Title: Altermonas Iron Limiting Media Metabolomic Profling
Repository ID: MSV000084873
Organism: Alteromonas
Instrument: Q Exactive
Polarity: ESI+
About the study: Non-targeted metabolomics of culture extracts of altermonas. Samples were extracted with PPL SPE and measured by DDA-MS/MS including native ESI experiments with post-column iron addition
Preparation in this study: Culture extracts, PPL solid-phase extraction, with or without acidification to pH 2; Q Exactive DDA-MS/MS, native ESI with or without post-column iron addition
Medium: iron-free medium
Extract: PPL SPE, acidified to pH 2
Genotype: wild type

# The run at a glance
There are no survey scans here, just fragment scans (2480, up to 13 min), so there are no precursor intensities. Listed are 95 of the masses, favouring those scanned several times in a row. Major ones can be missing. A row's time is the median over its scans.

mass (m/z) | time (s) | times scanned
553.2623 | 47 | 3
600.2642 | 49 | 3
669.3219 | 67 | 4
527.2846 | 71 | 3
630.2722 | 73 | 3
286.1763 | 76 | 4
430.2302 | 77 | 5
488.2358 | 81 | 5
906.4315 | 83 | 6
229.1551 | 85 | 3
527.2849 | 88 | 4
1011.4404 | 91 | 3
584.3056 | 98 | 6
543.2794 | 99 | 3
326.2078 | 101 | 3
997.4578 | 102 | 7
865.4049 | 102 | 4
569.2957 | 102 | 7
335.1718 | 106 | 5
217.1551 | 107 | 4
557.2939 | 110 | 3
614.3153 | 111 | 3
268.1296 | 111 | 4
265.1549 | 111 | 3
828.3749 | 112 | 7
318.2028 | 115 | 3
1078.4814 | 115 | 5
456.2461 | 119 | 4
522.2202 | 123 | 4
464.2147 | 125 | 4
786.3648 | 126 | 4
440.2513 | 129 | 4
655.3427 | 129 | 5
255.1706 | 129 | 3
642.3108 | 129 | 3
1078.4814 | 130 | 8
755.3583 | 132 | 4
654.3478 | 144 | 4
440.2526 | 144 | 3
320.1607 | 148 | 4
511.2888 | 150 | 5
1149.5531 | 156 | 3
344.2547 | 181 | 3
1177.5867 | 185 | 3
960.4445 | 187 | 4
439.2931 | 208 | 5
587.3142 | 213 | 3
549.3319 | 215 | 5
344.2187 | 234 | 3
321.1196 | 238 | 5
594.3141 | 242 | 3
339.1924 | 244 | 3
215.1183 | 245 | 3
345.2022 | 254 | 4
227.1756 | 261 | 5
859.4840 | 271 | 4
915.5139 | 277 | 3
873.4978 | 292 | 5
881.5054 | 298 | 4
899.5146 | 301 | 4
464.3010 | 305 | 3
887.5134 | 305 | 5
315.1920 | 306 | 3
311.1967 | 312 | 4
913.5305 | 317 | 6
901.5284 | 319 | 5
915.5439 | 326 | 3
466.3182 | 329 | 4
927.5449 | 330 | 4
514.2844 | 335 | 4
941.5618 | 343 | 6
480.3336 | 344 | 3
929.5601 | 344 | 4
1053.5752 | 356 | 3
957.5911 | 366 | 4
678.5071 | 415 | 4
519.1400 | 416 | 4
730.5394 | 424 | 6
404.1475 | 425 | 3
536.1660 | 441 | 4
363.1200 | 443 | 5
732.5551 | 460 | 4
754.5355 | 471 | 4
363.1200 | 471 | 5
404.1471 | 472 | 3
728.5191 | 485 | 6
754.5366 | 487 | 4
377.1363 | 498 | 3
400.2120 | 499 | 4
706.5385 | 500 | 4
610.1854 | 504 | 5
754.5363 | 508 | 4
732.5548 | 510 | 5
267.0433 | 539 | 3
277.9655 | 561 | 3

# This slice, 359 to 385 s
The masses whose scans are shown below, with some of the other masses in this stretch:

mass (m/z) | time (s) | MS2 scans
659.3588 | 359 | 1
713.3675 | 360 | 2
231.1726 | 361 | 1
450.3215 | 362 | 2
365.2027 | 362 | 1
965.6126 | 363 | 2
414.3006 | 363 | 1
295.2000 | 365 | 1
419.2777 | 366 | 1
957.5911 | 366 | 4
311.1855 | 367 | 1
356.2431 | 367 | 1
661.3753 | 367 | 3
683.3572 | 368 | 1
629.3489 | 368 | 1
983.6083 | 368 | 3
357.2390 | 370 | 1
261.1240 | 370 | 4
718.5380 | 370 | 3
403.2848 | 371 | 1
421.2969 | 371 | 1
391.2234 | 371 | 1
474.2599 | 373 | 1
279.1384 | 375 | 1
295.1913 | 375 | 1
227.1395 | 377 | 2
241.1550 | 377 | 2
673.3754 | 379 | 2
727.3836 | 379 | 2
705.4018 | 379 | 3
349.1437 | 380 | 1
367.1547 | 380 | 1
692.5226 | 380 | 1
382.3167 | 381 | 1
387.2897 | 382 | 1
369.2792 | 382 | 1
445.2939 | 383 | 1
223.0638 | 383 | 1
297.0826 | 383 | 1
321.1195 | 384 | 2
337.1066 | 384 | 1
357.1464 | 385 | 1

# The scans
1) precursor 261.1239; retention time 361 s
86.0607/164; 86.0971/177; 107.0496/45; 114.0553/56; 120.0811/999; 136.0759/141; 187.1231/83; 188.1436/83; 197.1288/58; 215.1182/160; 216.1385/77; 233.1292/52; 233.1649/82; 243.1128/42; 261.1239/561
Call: Assigned product ions: 215.1182 C13H15N2O+, 187.1231 C12H15N2+, 136.0759 C8H10NO+, 120.0811 C8H10N+, 86.0971 C5H12N+, 86.0607 C4H8NO+. Ion C14H17N2O3+, likely [M+H]+ of C14H16N2O3; structure open. Likely class: Carboxylic acids and derivatives.
Ranked candidates for C14H16N2O3 [M+H]+: cyclo(Phe-4-Hyp), O=C1C(Cc2ccccc2)N=C(O)C2CC(O)CN12, p=0.26 | cyclo(-L-Phe-D-6-Hyp), O=C1C(Cc2ccccc2)N=C(O)C2(O)CCCN12, p=0.10 | 3S-hydroxylcyclo(S-Pro-S-Phe), O=C1NC(Cc2ccccc2)C(=O)N2C(O)CCC12, p=0.04 | something else, p=0.60

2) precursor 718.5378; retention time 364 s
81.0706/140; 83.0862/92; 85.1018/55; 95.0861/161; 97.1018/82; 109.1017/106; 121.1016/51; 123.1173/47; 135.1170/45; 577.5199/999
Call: Assigned ions: 577.5199 C37H69O4+, 109.1017 C8H13+, 97.1018 C7H13+, 95.0861 C7H11+, 83.0862 C6H11+, 81.0706 C6H9+. phosphatidylethanolamine; PE 34:1; C39H76NO8P; [M+H]+. Sum composition; the individual chains are not resolved.

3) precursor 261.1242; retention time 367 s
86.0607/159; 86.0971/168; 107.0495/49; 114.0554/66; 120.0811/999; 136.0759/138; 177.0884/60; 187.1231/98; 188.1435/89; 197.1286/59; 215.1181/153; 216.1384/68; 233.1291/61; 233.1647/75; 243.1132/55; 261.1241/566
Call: Assigned product ions: 120.0811 C8H10N+, 86.0971 C5H12N+, 86.0607 C4H8NO+. Composition C14H17N2O3+; not identified further.

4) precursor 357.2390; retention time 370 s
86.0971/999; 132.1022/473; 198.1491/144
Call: Peaks explained: 198.1491 C11H20NO2+, 132.1022 C6H14NO2+, 86.0971 C5H12N+. Ion C18H33N2O5+, likely [M+H]+ of C18H32N2O5; structure open. Likely class: Carboxylic acids and derivatives.

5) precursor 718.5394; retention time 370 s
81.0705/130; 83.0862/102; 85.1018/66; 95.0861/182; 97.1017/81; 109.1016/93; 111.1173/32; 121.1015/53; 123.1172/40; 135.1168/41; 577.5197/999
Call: Peaks explained: 577.5197 C37H69O4+, 95.0861 C7H11+, 81.0705 C6H9+. PE 34:1, C39H76NO8P, [M+H]+; phosphatidylethanolamine by its class-specific fragments.

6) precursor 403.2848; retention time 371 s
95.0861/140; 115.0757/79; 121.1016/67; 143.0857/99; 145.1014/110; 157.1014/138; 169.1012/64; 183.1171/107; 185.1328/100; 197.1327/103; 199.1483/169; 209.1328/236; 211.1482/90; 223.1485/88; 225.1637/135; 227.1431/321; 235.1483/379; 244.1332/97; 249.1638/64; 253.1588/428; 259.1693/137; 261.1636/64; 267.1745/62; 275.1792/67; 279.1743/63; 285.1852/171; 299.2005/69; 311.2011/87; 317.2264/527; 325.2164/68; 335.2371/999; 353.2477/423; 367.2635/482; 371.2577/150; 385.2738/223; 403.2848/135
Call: Fragments: 367.2635 C25H35O2+, 335.2371 C24H31O+, 317.2264 C24H29+. Composition C25H39O4+; not identified further. Likely class: Steroids and steroid derivatives.

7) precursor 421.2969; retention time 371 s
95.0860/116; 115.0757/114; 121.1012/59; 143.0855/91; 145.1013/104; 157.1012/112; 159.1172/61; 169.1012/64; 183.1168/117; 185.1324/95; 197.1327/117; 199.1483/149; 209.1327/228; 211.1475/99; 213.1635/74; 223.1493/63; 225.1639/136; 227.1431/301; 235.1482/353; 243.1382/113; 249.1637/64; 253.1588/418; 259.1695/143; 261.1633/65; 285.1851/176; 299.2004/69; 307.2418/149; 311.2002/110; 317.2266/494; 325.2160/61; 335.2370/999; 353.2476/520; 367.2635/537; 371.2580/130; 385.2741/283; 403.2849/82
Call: Peaks explained: 367.2635 C25H35O2+, 353.2476 C24H33O2+, 335.2370 C24H31O+, 317.2266 C24H29+. Tentatively COC(=O)CCC(C)C1CCC2C3C(=O)CC4CC(O)CCC4(C)C3CC(O)C12C or a related isomer (C25H40O5, [M+H]+). Likely class: Steroids and steroid derivatives.
Ranked candidates: COC(=O)CCC(C)C1CCC2C3C(=O)CC4CC(O)CCC4(C)C3CC(O)C12C as [M+H]+, p=0.40 | COC(=O)CCC(C)C1CC(O)C2C3C(O)CC4CC(O)CCC4(C)C3CC(O)C12C as [M+H-H2O]+, p=0.07 | something else, p=0.53

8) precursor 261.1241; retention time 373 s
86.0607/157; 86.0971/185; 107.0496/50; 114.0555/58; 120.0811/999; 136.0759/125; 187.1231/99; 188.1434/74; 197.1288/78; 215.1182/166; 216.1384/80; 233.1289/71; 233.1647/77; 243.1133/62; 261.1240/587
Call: Assigned ions: 215.1182 C13H15N2O+, 120.0811 C8H10N+, 86.0971 C5H12N+, 86.0607 C4H8NO+. Ion C14H17N2O3+, likely [M+H]+ of C14H16N2O3; structure open. Likely class: Carboxylic acids and derivatives.
Ranked candidates for C14H16N2O3 [M+H]+: cyclo(Phe-4-Hyp), O=C1C(Cc2ccccc2)N=C(O)C2CC(O)CN12, p=0.26 | cyclo(-L-Phe-D-6-Hyp), O=C1C(Cc2ccccc2)N=C(O)C2(O)CCCN12, p=0.10 | 3S-hydroxylcyclo(S-Pro-S-Phe), O=C1NC(Cc2ccccc2)C(=O)N2C(O)CCC12, p=0.04 | something else, p=0.60

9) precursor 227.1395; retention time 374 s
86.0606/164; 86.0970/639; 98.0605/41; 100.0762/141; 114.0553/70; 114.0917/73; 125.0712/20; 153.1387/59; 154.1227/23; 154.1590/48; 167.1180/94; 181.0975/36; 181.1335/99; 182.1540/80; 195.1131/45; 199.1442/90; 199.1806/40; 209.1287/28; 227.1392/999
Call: Fragment formulas: 199.1442 C10H19N2O2+, 181.1335 C10H17N2O+, 167.1180 C9H15N2O+, 100.0762 C5H10NO+, 86.0970 C5H12N+, 86.0606 C4H8NO+. Composition C11H19N2O3+; not identified further. Likely class: Carboxylic acids and derivatives.

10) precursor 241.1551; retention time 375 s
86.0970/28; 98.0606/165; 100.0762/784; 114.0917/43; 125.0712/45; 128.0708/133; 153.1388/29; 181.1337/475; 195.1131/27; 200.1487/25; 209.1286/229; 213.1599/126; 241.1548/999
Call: Assigned ions: 181.1337 C10H17N2O+, 100.0762 C5H10NO+. Ion C12H21N2O3+, likely [M+H]+ of C12H20N2O3; structure open. Likely class: Carboxylic acids and derivatives.
Ranked candidates for C12H20N2O3 [M+H]+: Gallaecimonamide B, COC12CCCN1C(=O)C(CC(C)C)NC2=O, p=0.21 | Methylcordysinin A, COC1CCC2C(=O)NC(CC(C)C)C(=O)N12, p=0.13 | something else, p=0.66

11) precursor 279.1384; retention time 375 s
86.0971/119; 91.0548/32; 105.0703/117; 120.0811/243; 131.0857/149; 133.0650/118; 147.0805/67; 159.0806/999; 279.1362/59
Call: Peaks explained: 159.0806 C11H11O+, 131.0857 C10H11+. The ion is best explained as C19H19O2+.

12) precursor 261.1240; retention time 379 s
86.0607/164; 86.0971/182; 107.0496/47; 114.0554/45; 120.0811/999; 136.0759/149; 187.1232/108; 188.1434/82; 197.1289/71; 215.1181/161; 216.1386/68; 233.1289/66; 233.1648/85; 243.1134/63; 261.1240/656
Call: Fragment formulas: 120.0811 C8H10N+, 86.0971 C5H12N+, 86.0607 C4H8NO+. Ion C14H17N2O3+, likely [M+H]+ of C14H16N2O3; structure open. Likely class: Carboxylic acids and derivatives.
Ranked candidates for C14H16N2O3 [M+H]+: cyclo(Phe-4-Hyp), O=C1C(Cc2ccccc2)N=C(O)C2CC(O)CN12, p=0.26 | cyclo(-L-Phe-D-6-Hyp), O=C1C(Cc2ccccc2)N=C(O)C2(O)CCCN12, p=0.10 | 3S-hydroxylcyclo(S-Pro-S-Phe), O=C1NC(Cc2ccccc2)C(=O)N2C(O)CCC12, p=0.04 | something else, p=0.60

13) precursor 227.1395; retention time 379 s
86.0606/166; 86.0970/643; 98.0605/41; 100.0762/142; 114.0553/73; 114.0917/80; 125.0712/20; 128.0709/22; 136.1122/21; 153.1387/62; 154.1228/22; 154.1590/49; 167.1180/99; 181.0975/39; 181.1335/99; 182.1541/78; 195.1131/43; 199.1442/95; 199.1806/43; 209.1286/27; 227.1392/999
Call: Assigned product ions: 86.0970 C5H12N+, 86.0606 C4H8NO+. Ion C11H19N2O3+, likely [M+H]+ of C11H18N2O3; structure open. Likely class: Carboxylic acids and derivatives.
Ranked candidates for C11H18N2O3 [M+H]+: cyclo(L-Leu-L-4-Hyp), CC(C)CC1NC(=O)C2CC(O)CN2C1=O, p=0.15 | CC(C)CC1NC(=O)C2C(O)CCN2C1=O, p=0.11 | CCC(C)C1NC(=O)C2CC(O)CN2C1=O, p=0.06 | CCC(C)C1NC(=O)C2C(O)CCN2C1=O, p=0.04 | CC(C)CC1N=C(O)C2CCC(O)N2C1=O, p=0.03 | something else, p=0.61

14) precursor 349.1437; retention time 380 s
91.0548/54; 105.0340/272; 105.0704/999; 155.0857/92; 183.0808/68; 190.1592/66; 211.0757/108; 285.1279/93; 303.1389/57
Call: Assigned product ions: 105.0704 C8H9+, 105.0340 C7H5O+. Composition C22H21O4+; not identified further.

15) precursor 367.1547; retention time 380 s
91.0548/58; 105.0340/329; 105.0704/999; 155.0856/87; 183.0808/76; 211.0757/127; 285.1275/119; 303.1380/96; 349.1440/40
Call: Assigned product ions: 285.1275 C21H17O+, 211.0757 C14H11O2+, 105.0704 C8H9+, 105.0340 C7H5O+. Ion formula probably C22H23O5+.

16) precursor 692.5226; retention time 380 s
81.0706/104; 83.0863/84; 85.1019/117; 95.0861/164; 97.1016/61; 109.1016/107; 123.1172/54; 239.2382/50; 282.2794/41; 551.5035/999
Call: Assigned ions: 551.5035 C35H67O4+, 109.1016 C8H13+, 95.0861 C7H11+, 85.1019 C6H13+. PE 32:0, C37H74NO8P, [M+H]+; phosphatidylethanolamine by its class-specific fragments.

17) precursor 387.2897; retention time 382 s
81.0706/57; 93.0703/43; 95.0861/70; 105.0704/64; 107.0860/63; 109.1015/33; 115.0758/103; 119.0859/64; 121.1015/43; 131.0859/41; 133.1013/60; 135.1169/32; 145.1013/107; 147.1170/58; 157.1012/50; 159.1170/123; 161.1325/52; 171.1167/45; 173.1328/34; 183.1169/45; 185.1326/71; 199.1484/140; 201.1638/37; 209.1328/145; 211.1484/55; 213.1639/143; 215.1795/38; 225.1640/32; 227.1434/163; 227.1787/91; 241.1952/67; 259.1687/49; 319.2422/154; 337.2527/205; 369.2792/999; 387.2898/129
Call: Fragment formulas: 369.2792 C25H37O2+, 337.2527 C24H33O+. Composition C25H39O3+; not identified further. Likely class: Steroids and steroid derivatives.

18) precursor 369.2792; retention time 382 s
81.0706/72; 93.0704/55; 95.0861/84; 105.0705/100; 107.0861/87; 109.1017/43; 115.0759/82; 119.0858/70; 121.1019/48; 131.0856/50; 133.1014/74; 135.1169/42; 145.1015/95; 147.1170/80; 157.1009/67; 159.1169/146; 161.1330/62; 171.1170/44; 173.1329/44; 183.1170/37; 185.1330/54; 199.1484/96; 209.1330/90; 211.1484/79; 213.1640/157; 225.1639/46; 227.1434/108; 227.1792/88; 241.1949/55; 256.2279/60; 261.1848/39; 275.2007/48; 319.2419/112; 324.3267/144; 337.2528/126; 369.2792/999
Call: Neutral losses: CH4O to 337.2528. Fragments: 337.2528 C24H33O+, 319.2419 C24H31+, 227.1434 C16H19O+, 213.1640 C16H21+, 159.1169 C12H15+, 105.0705 C8H9+. Ion C25H37O2+, likely [M+H-2H2O]+ of C25H40O4; structure open. Likely class: Steroids and steroid derivatives.

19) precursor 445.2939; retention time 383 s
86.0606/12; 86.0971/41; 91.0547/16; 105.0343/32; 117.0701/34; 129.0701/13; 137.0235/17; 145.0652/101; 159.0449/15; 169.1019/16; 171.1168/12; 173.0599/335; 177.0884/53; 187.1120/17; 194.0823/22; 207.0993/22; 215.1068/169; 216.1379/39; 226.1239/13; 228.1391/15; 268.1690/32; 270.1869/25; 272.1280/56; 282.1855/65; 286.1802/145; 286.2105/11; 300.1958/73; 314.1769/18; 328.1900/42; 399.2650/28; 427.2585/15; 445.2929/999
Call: Low-mass fragments fit 117.0701 C9H9+, 86.0971 C5H12N+.

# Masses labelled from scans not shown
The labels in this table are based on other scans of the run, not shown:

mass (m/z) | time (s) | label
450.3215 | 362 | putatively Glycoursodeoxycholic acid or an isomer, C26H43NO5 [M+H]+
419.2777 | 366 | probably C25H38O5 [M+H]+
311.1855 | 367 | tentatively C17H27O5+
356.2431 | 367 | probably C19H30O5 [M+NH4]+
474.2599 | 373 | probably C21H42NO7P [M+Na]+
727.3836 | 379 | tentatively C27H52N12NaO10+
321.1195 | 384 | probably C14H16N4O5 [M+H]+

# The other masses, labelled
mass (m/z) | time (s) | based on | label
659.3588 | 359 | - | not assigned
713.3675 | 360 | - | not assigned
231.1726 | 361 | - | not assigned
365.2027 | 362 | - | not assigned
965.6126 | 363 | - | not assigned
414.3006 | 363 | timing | probably [M+H-2H2O]+ of the molecule that gives 450.3215 (putatively Glycoursodeoxycholic acid or an isomer)
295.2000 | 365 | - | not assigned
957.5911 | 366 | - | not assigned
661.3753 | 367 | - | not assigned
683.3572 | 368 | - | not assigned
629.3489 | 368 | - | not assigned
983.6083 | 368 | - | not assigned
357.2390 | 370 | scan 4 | probably C18H32N2O5 [M+H]+
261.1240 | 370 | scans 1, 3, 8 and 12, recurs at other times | probably C14H16N2O3 [M+H]+ (perhaps background, or a peak's tail)
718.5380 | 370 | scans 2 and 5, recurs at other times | PE 34:1, C39H76NO8P [M+H]+ (perhaps background, or a peak's tail)
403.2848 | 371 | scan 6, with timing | probably [M+H-H2O]+ of the molecule that gives 421.2969 (C25H40O5)
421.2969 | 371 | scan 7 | tentatively COC(=O)CCC(C)C1CCC2C3C(=O)CC4CC(O)CCC4(C)C3CC(O)C12C or an isomer, C25H40O5 [M+H]+
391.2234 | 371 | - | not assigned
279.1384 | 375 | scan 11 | C19H19O2+
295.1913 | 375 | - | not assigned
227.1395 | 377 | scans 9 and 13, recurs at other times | probably C11H18N2O3 [M+H]+ (perhaps background, or a peak's tail)
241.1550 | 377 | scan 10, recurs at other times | probably C12H20N2O3 [M+H]+ (perhaps background, or a peak's tail)
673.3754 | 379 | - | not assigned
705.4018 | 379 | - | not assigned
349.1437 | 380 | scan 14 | C22H21O4+
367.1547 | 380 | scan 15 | tentatively C22H23O5+
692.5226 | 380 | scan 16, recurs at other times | PE 32:0, C37H74NO8P [M+H]+ (perhaps background, or a peak's tail)
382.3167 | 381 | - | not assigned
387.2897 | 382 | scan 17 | C25H39O3+
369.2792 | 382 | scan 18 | probably C25H40O4 [M+H-2H2O]+
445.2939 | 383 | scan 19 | not assigned
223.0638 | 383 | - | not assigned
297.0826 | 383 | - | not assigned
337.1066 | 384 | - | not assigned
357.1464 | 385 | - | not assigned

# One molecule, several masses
- At 362 s, 2 masses probably come from one molecule, putatively Glycoursodeoxycholic acid or an isomer (C26H43NO5): 450.3215 [M+H]+ and 414.3006 [M+H-2H2O]+.
- At 371 s, 2 masses probably come from one molecule, tentatively COC(=O)CCC(C)C1CCC2C3C(=O)CC4CC(O)CCC4(C)C3CC(O)C12C or an isomer (C25H40O5): 421.2969 [M+H]+ and 403.2848 [M+H-H2O]+.